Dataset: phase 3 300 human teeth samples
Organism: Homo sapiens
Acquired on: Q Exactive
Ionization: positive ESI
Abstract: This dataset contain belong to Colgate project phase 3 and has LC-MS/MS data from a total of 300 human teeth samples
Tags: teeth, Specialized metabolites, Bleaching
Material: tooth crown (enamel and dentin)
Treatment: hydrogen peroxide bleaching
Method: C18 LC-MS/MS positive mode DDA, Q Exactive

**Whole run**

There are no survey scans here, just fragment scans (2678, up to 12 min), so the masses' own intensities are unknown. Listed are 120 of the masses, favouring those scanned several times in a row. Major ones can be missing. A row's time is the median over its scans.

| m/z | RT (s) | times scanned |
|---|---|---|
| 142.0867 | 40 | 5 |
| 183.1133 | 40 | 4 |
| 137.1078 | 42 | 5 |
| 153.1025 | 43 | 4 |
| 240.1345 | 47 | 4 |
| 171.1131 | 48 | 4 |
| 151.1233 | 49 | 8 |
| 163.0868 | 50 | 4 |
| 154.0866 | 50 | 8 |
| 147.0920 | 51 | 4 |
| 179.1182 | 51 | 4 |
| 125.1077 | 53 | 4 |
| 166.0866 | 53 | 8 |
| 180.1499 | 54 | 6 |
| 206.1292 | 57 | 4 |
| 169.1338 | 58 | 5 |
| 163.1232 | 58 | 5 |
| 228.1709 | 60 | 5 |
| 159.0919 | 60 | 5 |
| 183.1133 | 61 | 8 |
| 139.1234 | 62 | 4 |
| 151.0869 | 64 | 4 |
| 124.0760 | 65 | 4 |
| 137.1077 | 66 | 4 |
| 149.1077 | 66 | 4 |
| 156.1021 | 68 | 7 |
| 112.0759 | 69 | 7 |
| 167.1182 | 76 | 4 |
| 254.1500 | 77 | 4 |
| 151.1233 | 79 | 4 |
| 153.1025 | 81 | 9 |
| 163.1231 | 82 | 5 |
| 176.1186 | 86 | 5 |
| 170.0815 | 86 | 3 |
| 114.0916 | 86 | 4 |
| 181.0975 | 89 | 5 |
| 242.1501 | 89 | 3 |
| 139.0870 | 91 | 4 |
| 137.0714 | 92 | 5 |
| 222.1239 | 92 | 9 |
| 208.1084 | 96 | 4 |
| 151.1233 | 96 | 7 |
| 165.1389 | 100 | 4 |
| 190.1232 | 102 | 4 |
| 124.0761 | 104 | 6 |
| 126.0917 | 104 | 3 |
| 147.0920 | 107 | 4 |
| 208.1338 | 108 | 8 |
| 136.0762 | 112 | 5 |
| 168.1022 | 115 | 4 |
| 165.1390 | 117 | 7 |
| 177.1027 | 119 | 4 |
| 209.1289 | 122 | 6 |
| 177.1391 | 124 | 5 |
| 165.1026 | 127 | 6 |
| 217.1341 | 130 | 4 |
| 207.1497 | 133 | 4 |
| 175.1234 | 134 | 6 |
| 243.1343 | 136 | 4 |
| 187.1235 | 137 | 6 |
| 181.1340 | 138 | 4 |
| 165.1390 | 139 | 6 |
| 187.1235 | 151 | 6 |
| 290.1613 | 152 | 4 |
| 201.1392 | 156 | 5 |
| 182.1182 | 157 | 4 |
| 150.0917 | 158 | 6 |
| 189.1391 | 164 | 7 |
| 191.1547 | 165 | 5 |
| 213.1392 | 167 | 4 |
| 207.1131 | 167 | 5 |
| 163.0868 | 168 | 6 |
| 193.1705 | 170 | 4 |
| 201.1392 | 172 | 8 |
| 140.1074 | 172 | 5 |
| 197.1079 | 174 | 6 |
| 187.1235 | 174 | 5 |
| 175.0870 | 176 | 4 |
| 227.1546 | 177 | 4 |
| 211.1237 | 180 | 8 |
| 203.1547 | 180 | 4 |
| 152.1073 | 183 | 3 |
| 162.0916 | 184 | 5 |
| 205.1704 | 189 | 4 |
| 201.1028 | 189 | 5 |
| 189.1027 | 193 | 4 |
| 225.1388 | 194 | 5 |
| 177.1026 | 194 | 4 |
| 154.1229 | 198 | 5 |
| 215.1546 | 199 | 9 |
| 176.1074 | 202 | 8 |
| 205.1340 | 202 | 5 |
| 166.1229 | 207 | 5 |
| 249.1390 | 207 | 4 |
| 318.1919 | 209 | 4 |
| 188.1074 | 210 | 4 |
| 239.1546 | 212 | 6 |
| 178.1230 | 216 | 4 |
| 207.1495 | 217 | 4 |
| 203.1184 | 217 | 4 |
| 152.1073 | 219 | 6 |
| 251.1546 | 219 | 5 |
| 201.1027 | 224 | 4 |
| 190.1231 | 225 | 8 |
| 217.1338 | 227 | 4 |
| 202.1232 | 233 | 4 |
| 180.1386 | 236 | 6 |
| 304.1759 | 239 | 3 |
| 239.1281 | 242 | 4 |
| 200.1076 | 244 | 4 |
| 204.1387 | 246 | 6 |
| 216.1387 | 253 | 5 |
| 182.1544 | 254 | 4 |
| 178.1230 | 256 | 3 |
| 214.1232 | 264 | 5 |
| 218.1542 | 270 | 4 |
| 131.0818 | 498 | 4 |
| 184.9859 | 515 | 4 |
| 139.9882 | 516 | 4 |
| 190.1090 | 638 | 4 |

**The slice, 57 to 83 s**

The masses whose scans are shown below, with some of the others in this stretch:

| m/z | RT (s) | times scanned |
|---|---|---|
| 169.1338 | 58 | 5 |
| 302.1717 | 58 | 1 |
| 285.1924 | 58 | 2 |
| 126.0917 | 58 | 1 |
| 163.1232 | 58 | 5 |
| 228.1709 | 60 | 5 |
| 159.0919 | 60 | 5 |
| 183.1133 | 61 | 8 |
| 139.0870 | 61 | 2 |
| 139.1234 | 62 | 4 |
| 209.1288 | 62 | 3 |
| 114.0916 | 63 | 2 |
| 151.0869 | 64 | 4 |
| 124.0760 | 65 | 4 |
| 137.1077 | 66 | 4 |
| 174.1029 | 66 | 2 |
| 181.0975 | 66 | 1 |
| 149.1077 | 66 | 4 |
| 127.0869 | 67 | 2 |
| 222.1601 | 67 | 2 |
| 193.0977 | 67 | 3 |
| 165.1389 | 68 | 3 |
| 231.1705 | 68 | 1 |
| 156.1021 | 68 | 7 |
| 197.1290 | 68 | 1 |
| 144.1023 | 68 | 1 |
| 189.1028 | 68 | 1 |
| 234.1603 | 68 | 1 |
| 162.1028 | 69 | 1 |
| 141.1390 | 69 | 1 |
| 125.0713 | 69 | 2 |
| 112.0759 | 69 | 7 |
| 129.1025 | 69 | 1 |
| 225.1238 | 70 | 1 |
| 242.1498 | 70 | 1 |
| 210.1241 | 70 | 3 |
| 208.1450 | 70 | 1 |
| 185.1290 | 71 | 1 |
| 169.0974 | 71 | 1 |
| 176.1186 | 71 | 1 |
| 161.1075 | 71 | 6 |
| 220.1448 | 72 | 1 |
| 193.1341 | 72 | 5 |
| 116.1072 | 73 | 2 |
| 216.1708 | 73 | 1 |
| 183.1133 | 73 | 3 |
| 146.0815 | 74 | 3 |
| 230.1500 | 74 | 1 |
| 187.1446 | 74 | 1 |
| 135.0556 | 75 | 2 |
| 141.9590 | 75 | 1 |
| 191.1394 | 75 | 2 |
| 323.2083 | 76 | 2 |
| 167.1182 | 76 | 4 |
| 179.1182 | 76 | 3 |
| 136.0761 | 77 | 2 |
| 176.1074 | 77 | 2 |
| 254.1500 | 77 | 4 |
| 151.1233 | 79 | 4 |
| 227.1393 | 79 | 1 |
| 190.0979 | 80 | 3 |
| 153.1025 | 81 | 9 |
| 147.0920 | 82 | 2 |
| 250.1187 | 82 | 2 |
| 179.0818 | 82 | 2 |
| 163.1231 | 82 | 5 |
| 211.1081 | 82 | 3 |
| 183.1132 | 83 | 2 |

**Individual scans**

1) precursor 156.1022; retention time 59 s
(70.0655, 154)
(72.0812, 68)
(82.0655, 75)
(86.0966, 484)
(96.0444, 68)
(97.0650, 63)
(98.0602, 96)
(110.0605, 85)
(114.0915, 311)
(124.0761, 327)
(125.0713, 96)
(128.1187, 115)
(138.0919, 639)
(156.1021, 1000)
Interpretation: Composition C8H14NO2+; not identified further. Estimated probability 1.00.
Peak formulas, by exact mass:
- 156.1021 C8H14NO2+ (precursor)
- 138.0919 C8H12NO+
- 124.0761 C7H10NO+
- 114.0915 C6H12NO+
- 110.0605 C6H8NO+
- 98.0602 C5H8NO+
- 97.0650 C6H9O+
- 96.0444 C5H6NO+
- 86.0966 C5H12N+
- 82.0655 C5H8N+
- 72.0812 C4H10N+
- 70.0655 C4H8N+

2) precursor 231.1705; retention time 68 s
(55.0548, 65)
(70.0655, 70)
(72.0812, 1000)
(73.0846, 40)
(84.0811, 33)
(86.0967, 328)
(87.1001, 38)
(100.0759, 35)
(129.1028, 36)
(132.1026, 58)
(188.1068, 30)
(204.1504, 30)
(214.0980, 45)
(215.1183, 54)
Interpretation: Ion C11H23N2O3+, likely [M+H]+ of C11H22N2O3; structure open. Estimated probability 0.96. Class: Carboxylic acids and derivatives.
Peak formulas, by exact mass:
- 132.1026 C6H14NO2+
- 86.0967 C5H12N+
- 72.0812 C4H10N+
- 70.0655 C4H8N+
- 55.0548 C4H7+
Chance of each structure for C11H22N2O3 [M+H]+:
- Valylleucine, CC(C)CC(NC(=O)C(N)C(C)C)C(=O)O, p=0.08
- ValylIsoleucine, CCC(C)C(NC(=O)C(N)C(C)C)C(=O)O, p=0.05
- other, p=0.87

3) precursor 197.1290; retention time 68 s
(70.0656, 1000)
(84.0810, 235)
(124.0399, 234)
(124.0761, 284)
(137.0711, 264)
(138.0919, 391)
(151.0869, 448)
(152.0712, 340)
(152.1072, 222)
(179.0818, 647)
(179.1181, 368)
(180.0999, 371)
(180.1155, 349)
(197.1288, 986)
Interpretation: Composition C10H17N2O2+; not identified further. Estimated probability 0.99.
Peak formulas, by exact mass:
- 197.1288 C10H17N2O2+ (precursor)
- 179.1181 C10H15N2O+
- 152.1072 C9H14NO+
- 152.0712 C8H10NO2+
- 151.0869 C8H11N2O+
- 138.0919 C8H12NO+
- 137.0711 C7H9N2O+
- 124.0761 C7H10NO+
- 124.0399 C6H6NO2+
- 84.0810 C5H10N+
- 70.0656 C4H8N+

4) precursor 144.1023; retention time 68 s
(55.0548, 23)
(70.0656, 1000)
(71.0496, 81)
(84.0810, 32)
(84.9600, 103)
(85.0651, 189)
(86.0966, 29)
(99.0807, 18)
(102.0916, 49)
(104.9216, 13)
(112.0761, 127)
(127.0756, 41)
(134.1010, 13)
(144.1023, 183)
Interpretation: Composition C7H14NO2+; not identified further. Estimated probability 0.95.
Peak formulas, by exact mass:
- 144.1023 C7H14NO2+ (precursor)
- 127.0756 C7H11O2+
- 112.0761 C6H10NO+
- 102.0916 C5H12NO+
- 85.0651 C5H9O+
- 71.0496 C4H7O+
- 70.0656 C4H8N+

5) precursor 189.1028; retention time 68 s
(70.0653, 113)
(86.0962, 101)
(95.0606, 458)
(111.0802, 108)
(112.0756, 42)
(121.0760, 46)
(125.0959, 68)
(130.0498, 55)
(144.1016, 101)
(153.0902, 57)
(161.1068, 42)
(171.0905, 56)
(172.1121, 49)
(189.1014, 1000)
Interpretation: Best ion formula, uncertain: C11H13N2O+. A better scan would help confirm this. Estimated probability 0.73.
Peak formulas, by exact mass:
- 189.1014 C11H13N2O+ (precursor)
- 161.1068 C10H13N2+
- 121.0760 C7H9N2+
- 112.0756 C6H10NO+
- 111.0802 C7H11O+
- 95.0606 C5H7N2+
- 70.0653 C4H8N+

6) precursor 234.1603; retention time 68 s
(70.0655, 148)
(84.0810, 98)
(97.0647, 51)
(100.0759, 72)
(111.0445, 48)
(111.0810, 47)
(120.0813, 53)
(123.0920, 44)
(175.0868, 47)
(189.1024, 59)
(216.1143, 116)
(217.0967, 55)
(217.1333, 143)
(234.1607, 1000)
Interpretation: Best ion formula, uncertain: C13H20N3O+. Estimated probability 0.82.
Peak formulas, by exact mass:
- 234.1607 C13H20N3O+ (precursor)
- 217.1333 C13H17N2O+
- 189.1024 C11H13N2O+
- 175.0868 C10H11N2O+
- 123.0920 C7H11N2+
- 120.0813 C8H10N+
- 111.0810 C7H11O+
- 100.0759 C5H10NO+
- 97.0647 C6H9O+
- 84.0810 C5H10N+
- 70.0655 C4H8N+

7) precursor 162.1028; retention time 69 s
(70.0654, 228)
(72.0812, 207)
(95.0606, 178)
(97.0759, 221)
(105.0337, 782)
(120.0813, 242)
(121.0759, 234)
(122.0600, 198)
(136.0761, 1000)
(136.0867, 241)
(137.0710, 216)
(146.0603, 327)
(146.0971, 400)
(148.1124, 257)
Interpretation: Composition C9H12N3+; not identified further. A better scan would help confirm this. Some main peaks are unassigned, so the spectrum may be mixed.

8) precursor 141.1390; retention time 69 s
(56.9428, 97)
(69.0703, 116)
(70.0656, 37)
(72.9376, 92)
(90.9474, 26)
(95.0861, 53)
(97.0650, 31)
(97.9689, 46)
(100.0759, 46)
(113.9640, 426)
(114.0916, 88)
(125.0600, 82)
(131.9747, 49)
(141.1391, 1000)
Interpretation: Small ions: 95.0861 C7H11+, 70.0656 C4H8N+, 69.0703 C5H9+. Formula: undetermined. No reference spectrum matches.

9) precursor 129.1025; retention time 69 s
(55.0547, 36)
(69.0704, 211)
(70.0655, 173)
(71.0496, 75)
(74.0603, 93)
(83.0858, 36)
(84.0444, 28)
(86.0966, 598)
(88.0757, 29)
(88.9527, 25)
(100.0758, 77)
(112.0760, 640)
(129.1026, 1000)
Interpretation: Composition C6H13N2O+; not identified further. Estimated probability 1.00.
Peak formulas, by exact mass:
- 129.1026 C6H13N2O+ (precursor)
- 112.0760 C6H10NO+
- 100.0758 C5H10NO+
- 88.0757 C4H10NO+
- 86.0966 C5H12N+
- 84.0444 C4H6NO+
- 74.0603 C3H8NO+
- 71.0496 C4H7O+
- 70.0655 C4H8N+
- 69.0704 C5H9+
- 55.0547 C4H7+

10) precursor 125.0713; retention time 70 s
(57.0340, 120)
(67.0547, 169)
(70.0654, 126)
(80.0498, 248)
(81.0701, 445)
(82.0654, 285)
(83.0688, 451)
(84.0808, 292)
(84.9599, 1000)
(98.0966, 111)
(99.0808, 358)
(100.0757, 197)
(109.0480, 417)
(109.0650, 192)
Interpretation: Composition C6H9N2O+; not identified further. A better scan would help confirm this. Some main peaks are unassigned, so the spectrum may be mixed.

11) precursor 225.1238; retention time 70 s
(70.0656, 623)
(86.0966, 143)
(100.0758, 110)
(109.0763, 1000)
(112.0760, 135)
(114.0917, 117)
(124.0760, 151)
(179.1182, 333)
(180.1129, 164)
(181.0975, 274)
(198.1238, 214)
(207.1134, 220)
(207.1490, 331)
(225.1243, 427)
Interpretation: Composition C11H17N2O3+; not identified further. Estimated probability 1.00.
Peak formulas, by exact mass:
- 225.1243 C11H17N2O3+ (precursor)
- 207.1134 C11H15N2O2+
- 181.0975 C9H13N2O2+
- 179.1182 C10H15N2O+
- 124.0760 C7H10NO+
- 114.0917 C6H12NO+
- 112.0760 C6H10NO+
- 109.0763 C6H9N2+
- 100.0758 C5H10NO+
- 86.0966 C5H12N+
- 70.0656 C4H8N+

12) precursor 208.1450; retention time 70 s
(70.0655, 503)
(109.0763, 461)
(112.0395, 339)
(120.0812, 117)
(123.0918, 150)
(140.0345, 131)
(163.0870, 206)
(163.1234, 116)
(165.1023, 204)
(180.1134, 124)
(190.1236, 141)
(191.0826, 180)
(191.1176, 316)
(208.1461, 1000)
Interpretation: Best ion formula, uncertain: C11H18N3O+. Estimated probability 0.57.
Peak formulas, by exact mass:
- 208.1461 C11H18N3O+ (precursor)
- 191.1176 C11H15N2O+
- 180.1134 C9H14N3O+
- 165.1023 C9H13N2O+
- 163.1234 C10H15N2+
- 163.0870 C9H11N2O+
- 123.0918 C7H11N2+
- 120.0812 C8H10N+
- 109.0763 C6H9N2+
- 70.0655 C4H8N+

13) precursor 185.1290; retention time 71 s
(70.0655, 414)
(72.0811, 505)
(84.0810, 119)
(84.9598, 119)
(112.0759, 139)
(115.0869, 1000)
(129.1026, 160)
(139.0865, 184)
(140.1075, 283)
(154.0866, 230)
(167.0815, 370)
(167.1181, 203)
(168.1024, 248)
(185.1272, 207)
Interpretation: Composition C9H17N2O2+; not identified further. Estimated probability 0.99.
Peak formulas, by exact mass:
- 185.1272 C9H17N2O2+ (precursor)
- 168.1024 C9H14NO2+
- 167.1181 C9H15N2O+
- 154.0866 C8H12NO2+
- 140.1075 C8H14NO+
- 139.0865 C7H11N2O+
- 129.1026 C6H13N2O+
- 115.0869 C5H11N2O+
- 112.0759 C6H10NO+
- 84.0810 C5H10N+
- 72.0811 C4H10N+
- 70.0655 C4H8N+

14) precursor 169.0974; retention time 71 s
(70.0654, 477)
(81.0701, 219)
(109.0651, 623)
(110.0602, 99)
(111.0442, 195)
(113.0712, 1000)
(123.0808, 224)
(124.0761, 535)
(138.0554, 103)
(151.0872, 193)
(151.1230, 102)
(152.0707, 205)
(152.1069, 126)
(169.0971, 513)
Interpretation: Ion C8H13N2O2+, likely [M+H]+ of C8H12N2O2; structure open. Estimated probability 0.78.
Peak formulas, by exact mass:
- 169.0971 C8H13N2O2+ (precursor)
- 152.0707 C8H10NO2+
- 151.0872 C8H11N2O+
- 138.0554 C7H8NO2+
- 124.0761 C7H10NO+
- 113.0712 C5H9N2O+
- 111.0442 C6H7O2+
- 110.0602 C6H8NO+
- 109.0651 C7H9O+
- 81.0701 C6H9+
- 70.0654 C4H8N+

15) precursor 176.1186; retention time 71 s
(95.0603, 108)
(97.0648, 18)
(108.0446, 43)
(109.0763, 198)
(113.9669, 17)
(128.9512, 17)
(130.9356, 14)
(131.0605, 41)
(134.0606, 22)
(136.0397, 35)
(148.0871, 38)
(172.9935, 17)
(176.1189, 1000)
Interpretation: Composition C10H14N3+; not identified further. Estimated probability 0.96.
Peak formulas, by exact mass:
- 176.1189 C10H14N3+ (precursor)
- 148.0871 C8H10N3+
- 131.0605 C8H7N2+
- 109.0763 C6H9N2+
- 95.0603 C5H7N2+

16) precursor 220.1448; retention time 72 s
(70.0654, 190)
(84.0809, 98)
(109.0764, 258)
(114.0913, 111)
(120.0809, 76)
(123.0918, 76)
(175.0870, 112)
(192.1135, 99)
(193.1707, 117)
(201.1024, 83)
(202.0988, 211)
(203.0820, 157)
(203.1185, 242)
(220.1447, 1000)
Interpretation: Best ion formula, uncertain: C12H18N3O+. Estimated probability 0.82.
Peak formulas, by exact mass:
- 220.1447 C12H18N3O+ (precursor)
- 203.1185 C12H15N2O+
- 192.1135 C10H14N3O+
- 175.0870 C10H11N2O+
- 123.0918 C7H11N2+
- 120.0809 C8H10N+
- 114.0913 C6H12NO+
- 109.0764 C6H9N2+
- 84.0809 C5H10N+
- 70.0654 C4H8N+

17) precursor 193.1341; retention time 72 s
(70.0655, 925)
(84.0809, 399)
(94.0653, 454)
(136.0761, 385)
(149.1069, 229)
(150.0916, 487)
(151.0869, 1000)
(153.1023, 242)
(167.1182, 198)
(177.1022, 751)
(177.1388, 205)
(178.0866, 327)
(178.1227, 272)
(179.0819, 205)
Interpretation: Best ion formula, uncertain: C11H17N2O+. Estimated probability 0.88.
Peak formulas, by exact mass:
- 177.1022 C10H13N2O+
- 167.1182 C9H15N2O+
- 153.1023 C8H13N2O+
- 151.0869 C8H11N2O+
- 150.0916 C9H12NO+
- 149.1069 C9H13N2+
- 136.0761 C8H10NO+
- 94.0653 C6H8N+
- 84.0809 C5H10N+
- 70.0655 C4H8N+

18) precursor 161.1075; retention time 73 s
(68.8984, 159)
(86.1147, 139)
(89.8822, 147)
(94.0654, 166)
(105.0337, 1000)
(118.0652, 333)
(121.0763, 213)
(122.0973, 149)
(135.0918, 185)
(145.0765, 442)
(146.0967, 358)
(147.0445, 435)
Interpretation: Best ion formula, uncertain: C10H13N2+. Some main peaks are unassigned, so the spectrum may be mixed.

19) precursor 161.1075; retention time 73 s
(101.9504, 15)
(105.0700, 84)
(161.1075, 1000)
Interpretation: Ion C10H13N2+, likely [M+H]+ of C10H12N2; structure open. A better scan would help confirm this. Estimated probability 0.85.
Peak formulas, by exact mass:
- 161.1075 C10H13N2+ (precursor)
- 105.0700 C8H9+

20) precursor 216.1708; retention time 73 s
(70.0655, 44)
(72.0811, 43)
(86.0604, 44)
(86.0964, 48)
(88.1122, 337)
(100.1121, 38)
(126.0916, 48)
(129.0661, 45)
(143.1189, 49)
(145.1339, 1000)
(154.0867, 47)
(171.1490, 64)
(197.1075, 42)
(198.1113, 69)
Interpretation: Ion C10H22N3O2+, likely [M+H]+ of C10H21N3O2; structure open. Estimated probability 0.98. Class: Carboxylic acids and derivatives.
Peak formulas, by exact mass:
- 171.1490 C9H19N2O+
- 145.1339 C7H17N2O+
- 143.1189 C7H15N2O+
- 129.0661 C5H9N2O2+
- 126.0916 C7H12NO+
- 88.1122 C5H14N+
- 86.0964 C5H12N+
- 86.0604 C4H8NO+
- 72.0811 C4H10N+
- 70.0655 C4H8N+

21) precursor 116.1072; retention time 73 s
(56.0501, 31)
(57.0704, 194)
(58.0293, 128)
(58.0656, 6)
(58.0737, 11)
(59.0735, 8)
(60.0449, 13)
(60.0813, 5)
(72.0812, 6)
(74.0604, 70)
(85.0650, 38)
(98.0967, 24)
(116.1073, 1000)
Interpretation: Composition C6H14NO+; not identified further. Estimated probability 1.00.
Peak formulas, by exact mass:
- 116.1073 C6H14NO+ (precursor)
- 98.0967 C6H12N+
- 85.0650 C5H9O+
- 74.0604 C3H8NO+
- 60.0449 C2H6NO+
- 58.0293 C2H4NO+
- 57.0704 C4H9+
- 56.0501 C3H6N+

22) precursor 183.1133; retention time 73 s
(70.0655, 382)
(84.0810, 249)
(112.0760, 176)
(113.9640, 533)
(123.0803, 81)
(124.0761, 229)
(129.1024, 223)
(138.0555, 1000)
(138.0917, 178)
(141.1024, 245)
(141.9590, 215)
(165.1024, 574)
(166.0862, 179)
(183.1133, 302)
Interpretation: Composition C9H15N2O2+; not identified further. A better scan would help confirm this. Estimated probability 0.97.
Peak formulas, by exact mass:
- 183.1133 C9H15N2O2+ (precursor)
- 166.0862 C9H12NO2+
- 165.1024 C9H13N2O+
- 141.1024 C7H13N2O+
- 138.0917 C8H12NO+
- 138.0555 C7H8NO2+
- 129.1024 C6H13N2O+
- 124.0761 C7H10NO+
- 123.0803 C8H11O+
- 112.0760 C6H10NO+
- 84.0810 C5H10N+
- 70.0655 C4H8N+

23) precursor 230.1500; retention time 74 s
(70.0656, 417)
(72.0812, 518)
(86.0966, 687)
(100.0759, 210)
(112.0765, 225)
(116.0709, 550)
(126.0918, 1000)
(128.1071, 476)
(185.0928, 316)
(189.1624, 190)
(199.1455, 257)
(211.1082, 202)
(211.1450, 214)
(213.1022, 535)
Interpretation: Best ion formula, uncertain: C10H20N3O3+. Estimated probability 0.73.
Peak formulas, by exact mass:
- 185.0928 C8H13N2O3+
- 128.1071 C7H14NO+
- 126.0918 C7H12NO+
- 116.0709 C5H10NO2+
- 112.0765 C6H10NO+
- 100.0759 C5H10NO+
- 86.0966 C5H12N+
- 72.0812 C4H10N+
- 70.0656 C4H8N+
Chance of each structure for C10H19N3O3 [M+H]+:
- CC(N)CC(N)C(=O)N1CCCC1C(=O)O (in silico), p=0.11
- other, p=0.89

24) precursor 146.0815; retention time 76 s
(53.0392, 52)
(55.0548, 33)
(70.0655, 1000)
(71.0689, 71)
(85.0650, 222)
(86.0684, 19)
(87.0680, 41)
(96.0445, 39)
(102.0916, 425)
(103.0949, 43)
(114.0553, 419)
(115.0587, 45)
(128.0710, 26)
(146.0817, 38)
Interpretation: Composition C6H12NO3+; not identified further. Estimated probability 1.00.
Peak formulas, by exact mass:
- 146.0817 C6H12NO3+ (precursor)
- 114.0553 C5H8NO2+
- 102.0916 C5H12NO+
- 85.0650 C5H9O+
- 70.0655 C4H8N+
- 53.0392 C4H5+

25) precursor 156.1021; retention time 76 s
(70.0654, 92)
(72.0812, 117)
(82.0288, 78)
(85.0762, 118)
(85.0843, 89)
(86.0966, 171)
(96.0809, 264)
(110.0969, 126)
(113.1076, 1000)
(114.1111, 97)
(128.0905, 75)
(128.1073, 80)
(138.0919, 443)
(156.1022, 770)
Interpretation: Ion C8H14NO2+, likely [M+H]+ of C8H13NO2; structure open. Estimated probability 0.87.
Peak formulas, by exact mass:
- 156.1022 C8H14NO2+ (precursor)
- 138.0919 C8H12NO+
- 128.1073 C7H14NO+
- 110.0969 C7H12N+
- 96.0809 C6H10N+
- 86.0966 C5H12N+
- 82.0288 C4H4NO+
- 72.0812 C4H10N+
- 70.0654 C4H8N+

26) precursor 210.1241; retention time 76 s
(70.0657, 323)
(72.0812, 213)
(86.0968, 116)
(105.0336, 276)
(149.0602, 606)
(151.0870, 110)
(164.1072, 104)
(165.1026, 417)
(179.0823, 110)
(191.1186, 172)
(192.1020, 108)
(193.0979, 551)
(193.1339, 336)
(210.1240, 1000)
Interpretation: Composition C10H16N3O2+; not identified further. Estimated probability 0.97.
Peak formulas, by exact mass:
- 210.1240 C10H16N3O2+ (precursor)
- 193.0979 C10H13N2O2+
- 179.0823 C9H11N2O2+
- 165.1026 C9H13N2O+
- 151.0870 C8H11N2O+
- 149.0602 C9H9O2+
- 105.0336 C7H5O+
- 86.0968 C5H12N+
- 72.0812 C4H10N+
- 70.0657 C4H8N+

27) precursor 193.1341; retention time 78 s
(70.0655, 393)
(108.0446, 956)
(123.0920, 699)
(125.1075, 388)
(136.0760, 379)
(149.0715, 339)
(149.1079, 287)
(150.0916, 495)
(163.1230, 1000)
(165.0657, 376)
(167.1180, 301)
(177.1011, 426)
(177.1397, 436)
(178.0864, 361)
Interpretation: Best ion formula, uncertain: C11H17N2O+. A better scan would help confirm this. Estimated probability 0.86.
Peak formulas, by exact mass:
- 167.1180 C9H15N2O+
- 163.1230 C10H15N2+
- 150.0916 C9H12NO+
- 149.1079 C9H13N2+
- 149.0715 C8H9N2O+
- 136.0760 C8H10NO+
- 125.1075 C7H13N2+
- 123.0920 C7H11N2+
- 108.0446 C6H6NO+
- 70.0655 C4H8N+

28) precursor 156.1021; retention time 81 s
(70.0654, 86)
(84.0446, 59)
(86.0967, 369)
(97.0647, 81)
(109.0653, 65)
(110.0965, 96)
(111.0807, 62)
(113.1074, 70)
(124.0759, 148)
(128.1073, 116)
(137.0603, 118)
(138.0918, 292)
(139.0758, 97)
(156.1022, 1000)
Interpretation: Composition C8H14NO2+; not identified further. Estimated probability 1.00.
Peak formulas, by exact mass:
- 156.1022 C8H14NO2+ (precursor)
- 139.0758 C8H11O2+
- 138.0918 C8H12NO+
- 128.1073 C7H14NO+
- 124.0759 C7H10NO+
- 111.0807 C7H11O+
- 110.0965 C7H12N+
- 109.0653 C7H9O+
- 97.0647 C6H9O+
- 86.0967 C5H12N+
- 84.0446 C4H6NO+
- 70.0654 C4H8N+

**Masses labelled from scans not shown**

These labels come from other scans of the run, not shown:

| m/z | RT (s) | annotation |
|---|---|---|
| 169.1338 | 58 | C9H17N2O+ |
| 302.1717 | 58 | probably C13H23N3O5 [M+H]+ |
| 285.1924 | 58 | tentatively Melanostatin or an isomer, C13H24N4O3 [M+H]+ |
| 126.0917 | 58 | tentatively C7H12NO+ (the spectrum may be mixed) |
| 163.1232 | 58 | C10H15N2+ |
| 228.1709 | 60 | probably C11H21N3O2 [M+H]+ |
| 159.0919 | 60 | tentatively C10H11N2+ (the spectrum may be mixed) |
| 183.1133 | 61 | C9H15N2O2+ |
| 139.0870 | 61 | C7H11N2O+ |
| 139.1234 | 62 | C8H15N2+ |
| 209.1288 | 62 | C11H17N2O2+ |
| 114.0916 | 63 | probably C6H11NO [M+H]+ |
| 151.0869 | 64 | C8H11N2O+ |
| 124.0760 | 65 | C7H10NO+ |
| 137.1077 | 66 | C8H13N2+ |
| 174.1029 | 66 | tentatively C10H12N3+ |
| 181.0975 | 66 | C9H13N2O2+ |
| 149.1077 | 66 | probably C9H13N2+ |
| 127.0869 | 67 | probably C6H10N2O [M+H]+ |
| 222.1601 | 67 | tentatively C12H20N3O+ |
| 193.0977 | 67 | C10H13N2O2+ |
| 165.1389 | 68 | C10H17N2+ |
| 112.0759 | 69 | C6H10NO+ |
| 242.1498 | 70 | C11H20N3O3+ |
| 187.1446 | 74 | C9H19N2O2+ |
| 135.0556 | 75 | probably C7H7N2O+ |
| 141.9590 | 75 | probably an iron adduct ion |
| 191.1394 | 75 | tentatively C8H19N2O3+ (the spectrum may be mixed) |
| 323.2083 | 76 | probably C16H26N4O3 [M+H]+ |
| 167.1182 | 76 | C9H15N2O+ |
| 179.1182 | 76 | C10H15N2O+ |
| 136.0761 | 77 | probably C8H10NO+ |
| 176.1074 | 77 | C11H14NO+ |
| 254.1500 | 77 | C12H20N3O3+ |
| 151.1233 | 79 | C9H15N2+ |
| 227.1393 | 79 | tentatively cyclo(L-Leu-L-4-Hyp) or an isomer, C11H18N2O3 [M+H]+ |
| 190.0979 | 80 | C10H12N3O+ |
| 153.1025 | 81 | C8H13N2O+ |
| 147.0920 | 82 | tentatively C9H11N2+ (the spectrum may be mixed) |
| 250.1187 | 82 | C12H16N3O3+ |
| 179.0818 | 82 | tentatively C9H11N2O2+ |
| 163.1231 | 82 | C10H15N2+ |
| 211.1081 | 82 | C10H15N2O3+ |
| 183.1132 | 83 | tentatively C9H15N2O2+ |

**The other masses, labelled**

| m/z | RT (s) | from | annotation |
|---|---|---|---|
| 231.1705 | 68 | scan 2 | probably C11H22N2O3 [M+H]+ |
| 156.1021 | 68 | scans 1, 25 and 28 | probably C8H13NO2 [M+H]+ |
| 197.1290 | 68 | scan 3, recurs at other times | C10H17N2O2+ (perhaps background, or a peak's tail) |
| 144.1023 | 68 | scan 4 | C7H14NO2+ |
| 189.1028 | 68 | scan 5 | tentatively C11H13N2O+ |
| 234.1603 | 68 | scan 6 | tentatively C13H20N3O+ |
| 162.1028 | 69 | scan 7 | probably C9H12N3+ (the spectrum may be mixed) |
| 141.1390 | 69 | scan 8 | unknown |
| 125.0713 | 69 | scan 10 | probably C6H9N2O+ (the spectrum may be mixed) |
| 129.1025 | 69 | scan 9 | C6H13N2O+ |
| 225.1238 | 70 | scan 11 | C11H17N2O3+ |
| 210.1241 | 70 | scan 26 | C10H16N3O2+ |
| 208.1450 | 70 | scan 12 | tentatively C11H18N3O+ |
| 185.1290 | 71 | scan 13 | C9H17N2O2+ |
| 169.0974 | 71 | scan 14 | probably C8H12N2O2 [M+H]+ |
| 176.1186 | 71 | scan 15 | C10H14N3+ |
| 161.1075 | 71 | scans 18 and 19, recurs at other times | probably C10H12N2 [M+H]+ (perhaps background, or a peak's tail) |
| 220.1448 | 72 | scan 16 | tentatively C12H18N3O+ |
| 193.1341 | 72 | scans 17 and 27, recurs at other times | tentatively C11H17N2O+ (perhaps background, or a peak's tail) |
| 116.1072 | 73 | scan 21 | C6H14NO+ |
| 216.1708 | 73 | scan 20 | probably C10H21N3O2 [M+H]+ |
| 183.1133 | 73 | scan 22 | probably C9H15N2O2+ |
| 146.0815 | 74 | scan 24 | C6H12NO3+ |
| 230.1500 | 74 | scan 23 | tentatively C10H20N3O3+ |